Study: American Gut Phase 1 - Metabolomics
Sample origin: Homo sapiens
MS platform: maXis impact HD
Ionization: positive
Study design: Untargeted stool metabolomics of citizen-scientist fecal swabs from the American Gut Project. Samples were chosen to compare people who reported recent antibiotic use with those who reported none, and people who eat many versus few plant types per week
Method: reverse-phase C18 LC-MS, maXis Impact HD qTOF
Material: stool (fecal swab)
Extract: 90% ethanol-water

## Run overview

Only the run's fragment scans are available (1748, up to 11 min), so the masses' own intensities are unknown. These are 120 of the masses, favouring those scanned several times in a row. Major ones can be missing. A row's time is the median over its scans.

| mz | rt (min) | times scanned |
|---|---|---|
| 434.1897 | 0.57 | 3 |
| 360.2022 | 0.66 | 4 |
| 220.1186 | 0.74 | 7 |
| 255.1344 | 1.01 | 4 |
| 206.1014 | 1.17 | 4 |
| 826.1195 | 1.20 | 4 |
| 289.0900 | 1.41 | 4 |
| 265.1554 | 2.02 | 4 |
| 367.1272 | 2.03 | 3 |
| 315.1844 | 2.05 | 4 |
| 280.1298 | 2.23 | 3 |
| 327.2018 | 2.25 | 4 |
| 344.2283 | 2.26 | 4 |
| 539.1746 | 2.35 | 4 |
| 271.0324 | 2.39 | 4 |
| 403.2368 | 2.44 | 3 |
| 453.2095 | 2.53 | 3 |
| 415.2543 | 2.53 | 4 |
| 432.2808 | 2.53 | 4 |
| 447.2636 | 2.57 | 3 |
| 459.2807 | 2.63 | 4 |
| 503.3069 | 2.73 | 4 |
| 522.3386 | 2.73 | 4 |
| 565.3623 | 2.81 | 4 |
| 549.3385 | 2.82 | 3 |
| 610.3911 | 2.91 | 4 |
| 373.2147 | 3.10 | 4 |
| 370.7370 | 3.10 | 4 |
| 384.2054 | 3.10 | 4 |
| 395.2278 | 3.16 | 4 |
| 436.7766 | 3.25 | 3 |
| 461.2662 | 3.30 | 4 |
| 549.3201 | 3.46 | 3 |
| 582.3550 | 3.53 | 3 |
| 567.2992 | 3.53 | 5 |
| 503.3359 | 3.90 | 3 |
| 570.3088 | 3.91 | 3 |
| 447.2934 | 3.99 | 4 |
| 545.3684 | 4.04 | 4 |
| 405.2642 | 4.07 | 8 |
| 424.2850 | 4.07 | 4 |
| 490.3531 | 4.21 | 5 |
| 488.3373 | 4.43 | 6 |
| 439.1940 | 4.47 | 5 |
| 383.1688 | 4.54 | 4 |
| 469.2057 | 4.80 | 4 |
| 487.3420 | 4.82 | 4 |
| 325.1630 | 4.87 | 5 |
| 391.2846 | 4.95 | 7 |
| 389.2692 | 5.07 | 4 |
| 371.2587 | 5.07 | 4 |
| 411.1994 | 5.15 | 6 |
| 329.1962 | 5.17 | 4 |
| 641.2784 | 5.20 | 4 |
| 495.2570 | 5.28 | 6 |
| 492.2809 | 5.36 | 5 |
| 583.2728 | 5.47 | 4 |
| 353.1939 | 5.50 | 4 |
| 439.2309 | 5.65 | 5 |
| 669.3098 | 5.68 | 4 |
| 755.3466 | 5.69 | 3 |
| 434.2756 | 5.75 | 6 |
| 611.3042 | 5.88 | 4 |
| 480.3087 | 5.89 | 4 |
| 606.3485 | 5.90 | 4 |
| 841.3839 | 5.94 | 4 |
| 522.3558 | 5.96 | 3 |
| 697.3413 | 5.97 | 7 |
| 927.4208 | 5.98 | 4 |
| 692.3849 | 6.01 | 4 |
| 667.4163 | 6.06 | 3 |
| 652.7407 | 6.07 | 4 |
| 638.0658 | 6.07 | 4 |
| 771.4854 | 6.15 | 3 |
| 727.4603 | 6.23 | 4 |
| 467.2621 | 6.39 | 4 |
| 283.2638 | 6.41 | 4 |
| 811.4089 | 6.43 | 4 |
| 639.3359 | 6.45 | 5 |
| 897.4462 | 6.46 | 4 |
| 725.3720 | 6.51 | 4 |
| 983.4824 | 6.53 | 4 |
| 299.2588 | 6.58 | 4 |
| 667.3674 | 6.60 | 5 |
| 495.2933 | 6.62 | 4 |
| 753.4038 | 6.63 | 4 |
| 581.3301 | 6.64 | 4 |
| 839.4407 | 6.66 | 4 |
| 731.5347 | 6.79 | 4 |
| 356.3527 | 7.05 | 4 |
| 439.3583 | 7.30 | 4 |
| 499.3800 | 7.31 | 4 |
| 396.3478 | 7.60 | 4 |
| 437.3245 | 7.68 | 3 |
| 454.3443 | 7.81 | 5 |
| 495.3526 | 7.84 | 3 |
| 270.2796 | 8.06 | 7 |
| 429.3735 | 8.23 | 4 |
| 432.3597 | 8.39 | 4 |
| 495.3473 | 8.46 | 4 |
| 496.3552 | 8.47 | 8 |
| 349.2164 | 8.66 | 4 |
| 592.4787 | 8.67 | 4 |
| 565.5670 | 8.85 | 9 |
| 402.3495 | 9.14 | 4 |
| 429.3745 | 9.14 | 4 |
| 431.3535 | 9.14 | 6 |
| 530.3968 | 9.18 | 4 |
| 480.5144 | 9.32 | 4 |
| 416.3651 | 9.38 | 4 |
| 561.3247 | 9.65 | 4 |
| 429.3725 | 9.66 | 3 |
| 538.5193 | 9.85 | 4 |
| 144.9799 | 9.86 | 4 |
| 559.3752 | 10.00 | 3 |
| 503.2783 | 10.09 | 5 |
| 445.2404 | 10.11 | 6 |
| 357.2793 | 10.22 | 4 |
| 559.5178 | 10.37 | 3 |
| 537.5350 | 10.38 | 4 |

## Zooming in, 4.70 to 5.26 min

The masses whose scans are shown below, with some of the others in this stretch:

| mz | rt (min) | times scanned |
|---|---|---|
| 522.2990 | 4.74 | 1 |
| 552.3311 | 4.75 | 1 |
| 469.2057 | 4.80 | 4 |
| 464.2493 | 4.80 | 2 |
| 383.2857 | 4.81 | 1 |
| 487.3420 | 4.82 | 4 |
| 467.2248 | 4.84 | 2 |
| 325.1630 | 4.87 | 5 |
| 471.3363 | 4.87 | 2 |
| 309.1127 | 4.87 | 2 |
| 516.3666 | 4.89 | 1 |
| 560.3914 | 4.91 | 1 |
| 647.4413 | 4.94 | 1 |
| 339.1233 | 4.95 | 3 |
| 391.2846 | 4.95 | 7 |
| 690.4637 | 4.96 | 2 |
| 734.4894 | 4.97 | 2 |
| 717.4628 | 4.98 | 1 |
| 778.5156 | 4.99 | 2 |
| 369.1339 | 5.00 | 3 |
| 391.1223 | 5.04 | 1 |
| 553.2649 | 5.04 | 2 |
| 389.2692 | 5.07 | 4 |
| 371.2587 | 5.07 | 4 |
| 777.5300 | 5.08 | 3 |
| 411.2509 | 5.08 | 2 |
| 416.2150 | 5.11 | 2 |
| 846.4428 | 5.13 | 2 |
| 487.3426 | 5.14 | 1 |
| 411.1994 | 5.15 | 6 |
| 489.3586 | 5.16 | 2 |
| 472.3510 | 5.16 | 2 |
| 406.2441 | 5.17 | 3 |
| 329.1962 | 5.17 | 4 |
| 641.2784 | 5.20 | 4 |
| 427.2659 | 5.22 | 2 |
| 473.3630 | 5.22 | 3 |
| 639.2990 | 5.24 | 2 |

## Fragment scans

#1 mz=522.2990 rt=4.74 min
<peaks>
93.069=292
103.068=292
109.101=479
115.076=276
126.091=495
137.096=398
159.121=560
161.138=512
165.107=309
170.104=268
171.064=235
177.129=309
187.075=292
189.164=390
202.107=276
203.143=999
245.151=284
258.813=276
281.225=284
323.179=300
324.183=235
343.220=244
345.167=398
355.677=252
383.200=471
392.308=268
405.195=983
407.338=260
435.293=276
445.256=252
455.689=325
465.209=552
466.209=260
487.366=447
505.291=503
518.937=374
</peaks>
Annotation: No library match. Formula: undetermined. Small ions: 170.104 C6H12N5O+, 137.096 C9H13O+, 115.076 C6H11O2+, 109.101 C8H13+.

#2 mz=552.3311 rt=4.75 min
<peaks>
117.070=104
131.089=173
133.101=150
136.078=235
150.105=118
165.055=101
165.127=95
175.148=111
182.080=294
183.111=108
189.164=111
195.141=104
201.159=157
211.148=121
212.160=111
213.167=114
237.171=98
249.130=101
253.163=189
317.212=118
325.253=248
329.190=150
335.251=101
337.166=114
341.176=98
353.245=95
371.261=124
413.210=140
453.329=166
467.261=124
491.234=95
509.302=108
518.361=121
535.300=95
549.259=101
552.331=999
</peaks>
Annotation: Tentative composition C33H46NO6+. This scan alone may not settle the call.

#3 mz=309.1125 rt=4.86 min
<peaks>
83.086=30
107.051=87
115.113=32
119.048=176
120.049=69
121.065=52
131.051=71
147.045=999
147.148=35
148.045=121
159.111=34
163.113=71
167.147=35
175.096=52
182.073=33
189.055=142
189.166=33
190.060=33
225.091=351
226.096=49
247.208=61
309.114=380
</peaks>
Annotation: Likely formula C19H16O4 ([M+H]+, ion C19H17O4+). This scan alone may not settle the call. Estimated probability 0.76.
Assigned peaks: m/z 121.065 C8H9O+; m/z 147.045 C9H7O2+; m/z 189.055 C11H9O3+; m/z 225.091 C15H13O2+ (C4H4O2 lost); m/z 309.114 precursor
Structure candidates for C19H16O4 [M+H]+, most likely first: 5-hydroxy-1,7-bis(4-hydroxyphenyl)hepta-1,4,6-trien-3-one, O=C(C=Cc1ccc(O)cc1)C=C(O)C=Cc1ccc(O)cc1 (12%); Bisdemethoxycurcumin, O=C(C=Cc1ccc(O)cc1)CC(=O)C=Cc1ccc(O)cc1 (7%); 5-hydroxy-1,7-bis(3-hydroxyphenyl)hepta-1,4,6-trien-3-one, O=C(C=Cc1cccc(O)c1)C=C(O)C=Cc1cccc(O)c1 (4%); not listed (77%)

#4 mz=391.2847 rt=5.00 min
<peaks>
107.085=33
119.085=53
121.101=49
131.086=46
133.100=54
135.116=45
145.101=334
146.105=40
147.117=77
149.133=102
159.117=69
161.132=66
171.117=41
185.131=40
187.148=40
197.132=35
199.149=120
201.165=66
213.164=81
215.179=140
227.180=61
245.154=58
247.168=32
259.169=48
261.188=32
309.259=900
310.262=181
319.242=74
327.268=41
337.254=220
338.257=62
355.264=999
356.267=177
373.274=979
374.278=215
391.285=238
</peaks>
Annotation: 12-Ketolithocholic acid, C24H38O4, [M+H]+, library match (level 2). SMILES CC(CCC(=O)O)C1CCC2C3CCC4CC(O)CCC4(C)C3CC(=O)C12C. Compound class: Steroids and steroid derivatives.
Assigned peaks: m/z 107.085 C8H11+; m/z 119.085 C9H11+; m/z 121.101 C9H13+; m/z 131.086 C10H11+; m/z 133.100 C10H13+; m/z 145.101 C11H13+; m/z 147.117 C11H15+; m/z 149.133 C11H17+; m/z 159.117 C12H15+; m/z 161.132 C12H17+; m/z 171.117 C13H15+; m/z 187.148 C14H19+; m/z 199.149 C15H19+; m/z 201.165 C15H21+; m/z 213.164 C16H21+; m/z 227.180 C17H23+; m/z 245.154 C16H21O2+; m/z 259.169 C17H23O2+; m/z 309.259 C23H33+; m/z 319.242 C24H31+; m/z 327.268 C23H35O+ (CH2O2 + H2O lost); m/z 337.254 C24H33O+ (3 H2O lost); m/z 355.264 C24H35O2+ (2 H2O lost); m/z 373.274 C24H37O3+ (H2O lost); m/z 391.285 precursor

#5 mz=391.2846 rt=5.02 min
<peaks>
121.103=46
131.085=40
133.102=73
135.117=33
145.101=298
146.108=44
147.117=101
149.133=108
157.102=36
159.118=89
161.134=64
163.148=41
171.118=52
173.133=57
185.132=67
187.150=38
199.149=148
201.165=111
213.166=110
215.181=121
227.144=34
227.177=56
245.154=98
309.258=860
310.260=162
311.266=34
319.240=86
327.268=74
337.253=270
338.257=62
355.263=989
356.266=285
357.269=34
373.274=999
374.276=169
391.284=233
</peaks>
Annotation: [M+H]+ of 12-Ketolithocholic acid (C24H38O4); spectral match. CC(CCC(=O)O)C1CCC2C3CCC4CC(O)CCC4(C)C3CC(=O)C12C. Class: Lipids and lipid-like molecules > Steroids and steroid derivatives.
Assigned peaks: m/z 131.085 C10H11+; m/z 135.117 C10H15+; m/z 145.101 C11H13+; m/z 147.117 C11H15+; m/z 149.133 C11H17+; m/z 157.102 C12H13+; m/z 163.148 C12H19+; m/z 173.133 C13H17+; m/z 185.132 C14H17+; m/z 199.149 C15H19+; m/z 201.165 C15H21+; m/z 245.154 C16H21O2+; m/z 309.258 C23H33+; m/z 327.268 C23H35O+ (CH2O2 + H2O lost); m/z 337.253 C24H33O+ (3 H2O lost); m/z 355.263 C24H35O2+ (2 H2O lost); m/z 373.274 C24H37O3+ (H2O lost); m/z 391.284 precursor

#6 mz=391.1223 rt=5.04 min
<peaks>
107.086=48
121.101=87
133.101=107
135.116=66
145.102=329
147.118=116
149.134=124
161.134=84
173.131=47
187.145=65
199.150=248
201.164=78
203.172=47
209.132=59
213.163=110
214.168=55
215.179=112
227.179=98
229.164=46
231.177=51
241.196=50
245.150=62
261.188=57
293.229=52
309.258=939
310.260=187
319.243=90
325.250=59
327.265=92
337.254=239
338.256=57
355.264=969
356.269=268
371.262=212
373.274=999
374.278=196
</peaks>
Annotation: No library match. Formula: undetermined. Small ions: 145.102 C11H13+, 133.101 C10H13+, 121.101 C9H13+.

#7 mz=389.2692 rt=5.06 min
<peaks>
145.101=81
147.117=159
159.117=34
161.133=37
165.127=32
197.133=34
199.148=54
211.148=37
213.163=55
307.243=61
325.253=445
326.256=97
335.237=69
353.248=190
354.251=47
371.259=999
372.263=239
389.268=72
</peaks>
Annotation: Ion formula C24H37O4+; adduct and structure open. Estimated probability 1.00. Class: Steroids and steroid derivatives.
Assigned peaks: m/z 145.101 C11H13+; m/z 147.117 C11H15+; m/z 199.148 C15H19+; m/z 213.163 C16H21+; m/z 307.243 C23H31+; m/z 325.253 C23H33O+ (CH2O2 + H2O lost); m/z 335.237 C24H31O+ (3 H2O lost); m/z 353.248 C24H33O2+ (2 H2O lost); m/z 371.259 C24H35O3+ (H2O lost); m/z 389.268 precursor

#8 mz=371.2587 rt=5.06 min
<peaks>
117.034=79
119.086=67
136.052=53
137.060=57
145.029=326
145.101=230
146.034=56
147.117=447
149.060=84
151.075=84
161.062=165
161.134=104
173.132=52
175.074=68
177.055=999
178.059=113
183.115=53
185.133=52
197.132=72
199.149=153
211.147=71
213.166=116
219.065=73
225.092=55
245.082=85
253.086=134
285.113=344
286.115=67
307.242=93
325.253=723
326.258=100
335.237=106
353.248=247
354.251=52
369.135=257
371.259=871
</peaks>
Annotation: Ion formula C24H35O3+; adduct and structure open. Estimated probability 0.98. Class: Steroids and steroid derivatives.
Assigned peaks: m/z 117.034 C8H5O+; m/z 119.086 C9H11+; m/z 137.060 C8H9O2+; m/z 145.029 C9H5O2+; m/z 145.101 C11H13+; m/z 147.117 C11H15+; m/z 149.060 C9H9O2+; m/z 151.075 C9H11O2+; m/z 161.134 C12H17+; m/z 173.132 C13H17+; m/z 177.055 C10H9O3+; m/z 185.133 C14H17+; m/z 199.149 C15H19+; m/z 307.242 C23H31+ (CH2O2 + H2O lost); m/z 325.253 C23H33O+ (CH2O2 lost); m/z 335.237 C24H31O+ (2 H2O lost); m/z 353.248 C24H33O2+ (H2O lost); m/z 371.259 precursor

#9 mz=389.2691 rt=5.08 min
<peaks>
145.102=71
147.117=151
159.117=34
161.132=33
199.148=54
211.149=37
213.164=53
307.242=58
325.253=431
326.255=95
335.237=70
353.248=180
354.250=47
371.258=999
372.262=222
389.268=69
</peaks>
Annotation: Ion formula C24H37O4+; adduct and structure open. Estimated probability 1.00. Class: Steroids and steroid derivatives.
Assigned peaks: m/z 145.102 C11H13+; m/z 147.117 C11H15+; m/z 199.148 C15H19+; m/z 213.164 C16H21+; m/z 307.242 C23H31+; m/z 325.253 C23H33O+ (CH2O2 + H2O lost); m/z 335.237 C24H31O+ (3 H2O lost); m/z 353.248 C24H33O2+ (2 H2O lost); m/z 371.258 C24H35O3+ (H2O lost); m/z 389.268 precursor

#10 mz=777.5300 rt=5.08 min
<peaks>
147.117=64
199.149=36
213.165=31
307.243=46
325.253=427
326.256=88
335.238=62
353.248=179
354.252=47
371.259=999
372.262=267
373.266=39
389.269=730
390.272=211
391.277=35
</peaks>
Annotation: Ion formula C48H73O8+; adduct and structure open. Estimated probability 1.00. Class: Steroids and steroid derivatives.
Assigned peaks: m/z 147.117 C11H15+; m/z 307.243 C23H31+; m/z 325.253 C23H33O+; m/z 335.238 C24H31O+; m/z 353.248 C24H33O2+; m/z 371.259 C24H35O3+; m/z 389.269 C24H37O4+

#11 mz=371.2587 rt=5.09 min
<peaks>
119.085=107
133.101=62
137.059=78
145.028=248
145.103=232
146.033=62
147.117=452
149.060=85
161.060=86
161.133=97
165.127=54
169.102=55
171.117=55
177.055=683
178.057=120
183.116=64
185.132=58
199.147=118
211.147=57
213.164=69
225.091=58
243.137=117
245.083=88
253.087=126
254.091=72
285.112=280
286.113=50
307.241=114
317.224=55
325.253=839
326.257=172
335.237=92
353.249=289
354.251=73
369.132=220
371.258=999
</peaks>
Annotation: Ion formula C24H35O3+; adduct and structure open. Estimated probability 0.98. Class: Steroids and steroid derivatives.
Assigned peaks: m/z 119.085 C9H11+; m/z 133.101 C10H13+; m/z 147.117 C11H15+; m/z 149.060 C9H9O2+; m/z 161.060 C10H9O2+; m/z 161.133 C12H17+; m/z 165.127 C11H17O+; m/z 169.102 C13H13+; m/z 171.117 C13H15+; m/z 177.055 C10H9O3+; m/z 183.116 C14H15+; m/z 213.164 C16H21+; m/z 307.241 C23H31+ (CH2O2 + H2O lost); m/z 325.253 C23H33O+ (CH2O2 lost); m/z 335.237 C24H31O+ (2 H2O lost); m/z 353.249 C24H33O2+ (H2O lost); m/z 371.258 precursor

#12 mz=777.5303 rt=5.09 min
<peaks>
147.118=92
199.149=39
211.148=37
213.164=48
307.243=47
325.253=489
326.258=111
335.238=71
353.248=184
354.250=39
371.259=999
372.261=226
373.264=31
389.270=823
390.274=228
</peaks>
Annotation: Ion formula C48H73O8+; adduct and structure open. Estimated probability 1.00. Class: Steroids and steroid derivatives.
Assigned peaks: m/z 213.164 C16H21+; m/z 307.243 C23H31+; m/z 325.253 C23H33O+; m/z 335.238 C24H31O+; m/z 353.248 C24H33O2+; m/z 371.259 C24H35O3+; m/z 389.270 C24H37O4+

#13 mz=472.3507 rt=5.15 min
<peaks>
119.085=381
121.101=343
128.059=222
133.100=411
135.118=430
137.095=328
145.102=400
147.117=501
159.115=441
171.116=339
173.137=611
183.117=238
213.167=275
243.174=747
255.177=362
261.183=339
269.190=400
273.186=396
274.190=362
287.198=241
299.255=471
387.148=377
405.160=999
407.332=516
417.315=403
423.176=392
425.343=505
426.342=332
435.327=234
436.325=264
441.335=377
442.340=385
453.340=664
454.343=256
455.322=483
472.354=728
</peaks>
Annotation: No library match. Formula: undetermined. Losses from the precursor: CH2O to 442.340. Small ions: 147.117 C11H15+, 145.102 C11H13+.

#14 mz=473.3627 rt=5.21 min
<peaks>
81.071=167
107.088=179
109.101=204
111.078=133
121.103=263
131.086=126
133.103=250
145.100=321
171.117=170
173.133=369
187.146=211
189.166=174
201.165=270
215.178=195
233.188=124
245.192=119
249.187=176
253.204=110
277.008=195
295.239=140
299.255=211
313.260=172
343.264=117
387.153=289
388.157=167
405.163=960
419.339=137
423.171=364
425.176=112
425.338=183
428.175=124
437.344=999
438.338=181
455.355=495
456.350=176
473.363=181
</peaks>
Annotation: Ion formula C30H49O4+; adduct and structure open. Much of the strong signal is not assigned to this ion.

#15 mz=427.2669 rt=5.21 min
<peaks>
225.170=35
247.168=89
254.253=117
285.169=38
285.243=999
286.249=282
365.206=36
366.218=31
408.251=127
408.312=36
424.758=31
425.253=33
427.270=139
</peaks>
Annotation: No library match. Formula: undetermined.

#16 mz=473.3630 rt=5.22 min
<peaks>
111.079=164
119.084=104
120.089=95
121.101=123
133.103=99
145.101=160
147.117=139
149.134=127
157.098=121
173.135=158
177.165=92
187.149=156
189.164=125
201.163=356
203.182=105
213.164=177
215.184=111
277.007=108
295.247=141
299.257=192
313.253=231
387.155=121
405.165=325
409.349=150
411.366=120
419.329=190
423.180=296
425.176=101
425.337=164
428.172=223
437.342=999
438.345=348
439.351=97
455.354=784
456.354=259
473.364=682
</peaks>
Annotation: Ion formula C30H49O4+; adduct and structure open. Estimated probability 1.00.
Assigned peaks: m/z 121.101 C9H13+; m/z 145.101 C11H13+; m/z 147.117 C11H15+; m/z 187.149 C14H19+; m/z 189.164 C14H21+; m/z 201.163 C15H21+; m/z 213.164 C16H21+; m/z 299.257 C18H35O3+; m/z 313.253 C22H33O+; m/z 437.342 C30H45O2+ (2 H2O lost); m/z 455.354 C30H47O3+ (H2O lost); m/z 473.364 precursor
Structure candidates for C30H48O4 [M+H]+, most likely first: Echinocystic acid, CC1(C)CCC2(C(=O)O)C(O)CC3(C)C(=CCC4C5(C)CCC(O)C(C)(C)C5CCC43C)C2C1 (24%); Triptotriterpenic acid A, CC1(C(=O)O)CC(O)C2(C)CCC3(C)C(=CCC4C5(C)CCC(O)C(C)(C)C5CCC43C)C2C1 (11%); not listed (65%)

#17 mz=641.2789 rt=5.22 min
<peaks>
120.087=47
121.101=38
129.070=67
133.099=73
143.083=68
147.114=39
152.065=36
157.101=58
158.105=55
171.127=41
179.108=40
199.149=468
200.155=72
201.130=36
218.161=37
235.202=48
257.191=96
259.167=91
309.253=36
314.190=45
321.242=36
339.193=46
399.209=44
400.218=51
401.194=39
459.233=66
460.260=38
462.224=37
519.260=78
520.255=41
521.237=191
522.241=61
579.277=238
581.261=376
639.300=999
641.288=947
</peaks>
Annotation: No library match. Formula: undetermined. Small ions: 157.101 C12H13+, 129.070 C10H9+.

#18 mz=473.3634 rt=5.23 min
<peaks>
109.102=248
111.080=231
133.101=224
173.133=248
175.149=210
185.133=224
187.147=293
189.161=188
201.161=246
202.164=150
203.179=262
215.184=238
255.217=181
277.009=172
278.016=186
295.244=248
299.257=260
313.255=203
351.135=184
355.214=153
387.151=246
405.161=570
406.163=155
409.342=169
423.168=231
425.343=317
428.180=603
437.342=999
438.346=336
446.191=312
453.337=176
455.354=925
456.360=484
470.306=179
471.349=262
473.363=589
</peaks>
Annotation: Ion formula C30H49O4+; adduct and structure open.

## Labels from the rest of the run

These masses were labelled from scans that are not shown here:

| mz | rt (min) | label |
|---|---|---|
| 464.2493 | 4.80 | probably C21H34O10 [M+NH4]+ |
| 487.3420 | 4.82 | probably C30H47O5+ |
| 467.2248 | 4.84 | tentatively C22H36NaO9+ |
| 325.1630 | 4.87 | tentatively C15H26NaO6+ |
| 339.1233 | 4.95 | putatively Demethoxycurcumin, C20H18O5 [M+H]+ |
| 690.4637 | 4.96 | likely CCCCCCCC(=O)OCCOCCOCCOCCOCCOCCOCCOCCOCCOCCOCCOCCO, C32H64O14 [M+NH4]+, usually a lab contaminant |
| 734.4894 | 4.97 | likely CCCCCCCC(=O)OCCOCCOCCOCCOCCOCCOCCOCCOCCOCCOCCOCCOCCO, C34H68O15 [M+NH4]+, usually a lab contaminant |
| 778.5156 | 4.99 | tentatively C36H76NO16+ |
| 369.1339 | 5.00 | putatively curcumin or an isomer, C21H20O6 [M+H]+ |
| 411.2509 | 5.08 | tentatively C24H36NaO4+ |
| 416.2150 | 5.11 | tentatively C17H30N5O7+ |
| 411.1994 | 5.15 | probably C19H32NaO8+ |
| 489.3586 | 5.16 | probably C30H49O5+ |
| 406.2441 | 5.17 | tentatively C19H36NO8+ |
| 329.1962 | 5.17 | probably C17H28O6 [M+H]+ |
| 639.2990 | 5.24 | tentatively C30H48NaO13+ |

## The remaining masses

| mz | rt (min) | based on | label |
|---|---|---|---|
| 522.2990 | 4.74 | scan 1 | unknown |
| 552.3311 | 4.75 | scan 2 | tentatively C33H46NO6+ |
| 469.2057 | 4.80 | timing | probably [M+Na]+ of the molecule that gives 464.2493 (C21H34O10) |
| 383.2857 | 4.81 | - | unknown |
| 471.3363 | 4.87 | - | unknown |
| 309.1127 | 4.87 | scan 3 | probably C19H16O4 [M+H]+ |
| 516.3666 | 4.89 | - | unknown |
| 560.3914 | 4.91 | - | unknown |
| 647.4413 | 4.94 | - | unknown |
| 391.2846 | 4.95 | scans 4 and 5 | putatively 12-Ketolithocholic acid, C24H38O4 [M+H]+ |
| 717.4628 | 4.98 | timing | probably [M+H]+ of the molecule that gives 734.4894 (C34H68O15), usually a lab contaminant |
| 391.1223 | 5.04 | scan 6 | unknown |
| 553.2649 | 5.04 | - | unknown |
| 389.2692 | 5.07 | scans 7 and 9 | C24H37O4+ |
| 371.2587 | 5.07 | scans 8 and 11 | C24H35O3+ |
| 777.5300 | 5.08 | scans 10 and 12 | C48H73O8+ |
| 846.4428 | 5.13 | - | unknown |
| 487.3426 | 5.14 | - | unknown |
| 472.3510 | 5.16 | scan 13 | unknown |
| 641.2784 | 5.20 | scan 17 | unknown |
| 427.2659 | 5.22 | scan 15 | unknown |
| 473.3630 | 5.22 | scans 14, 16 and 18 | probably C30H49O4+ (the spectrum may be mixed) |

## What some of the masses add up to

- At 4.80 min, 2 masses probably come from one molecule, C21H34O10: 464.2493 [M+NH4]+ and 469.2057 [M+Na]+.
- At 4.97 min, 2 masses probably come from one molecule, likely CCCCCCCC(=O)OCCOCCOCCOCCOCCOCCOCCOCCOCCOCCOCCOCCOCCO (C34H68O15), usually a lab contaminant: 734.4894 [M+NH4]+ and 717.4628 [M+H]+.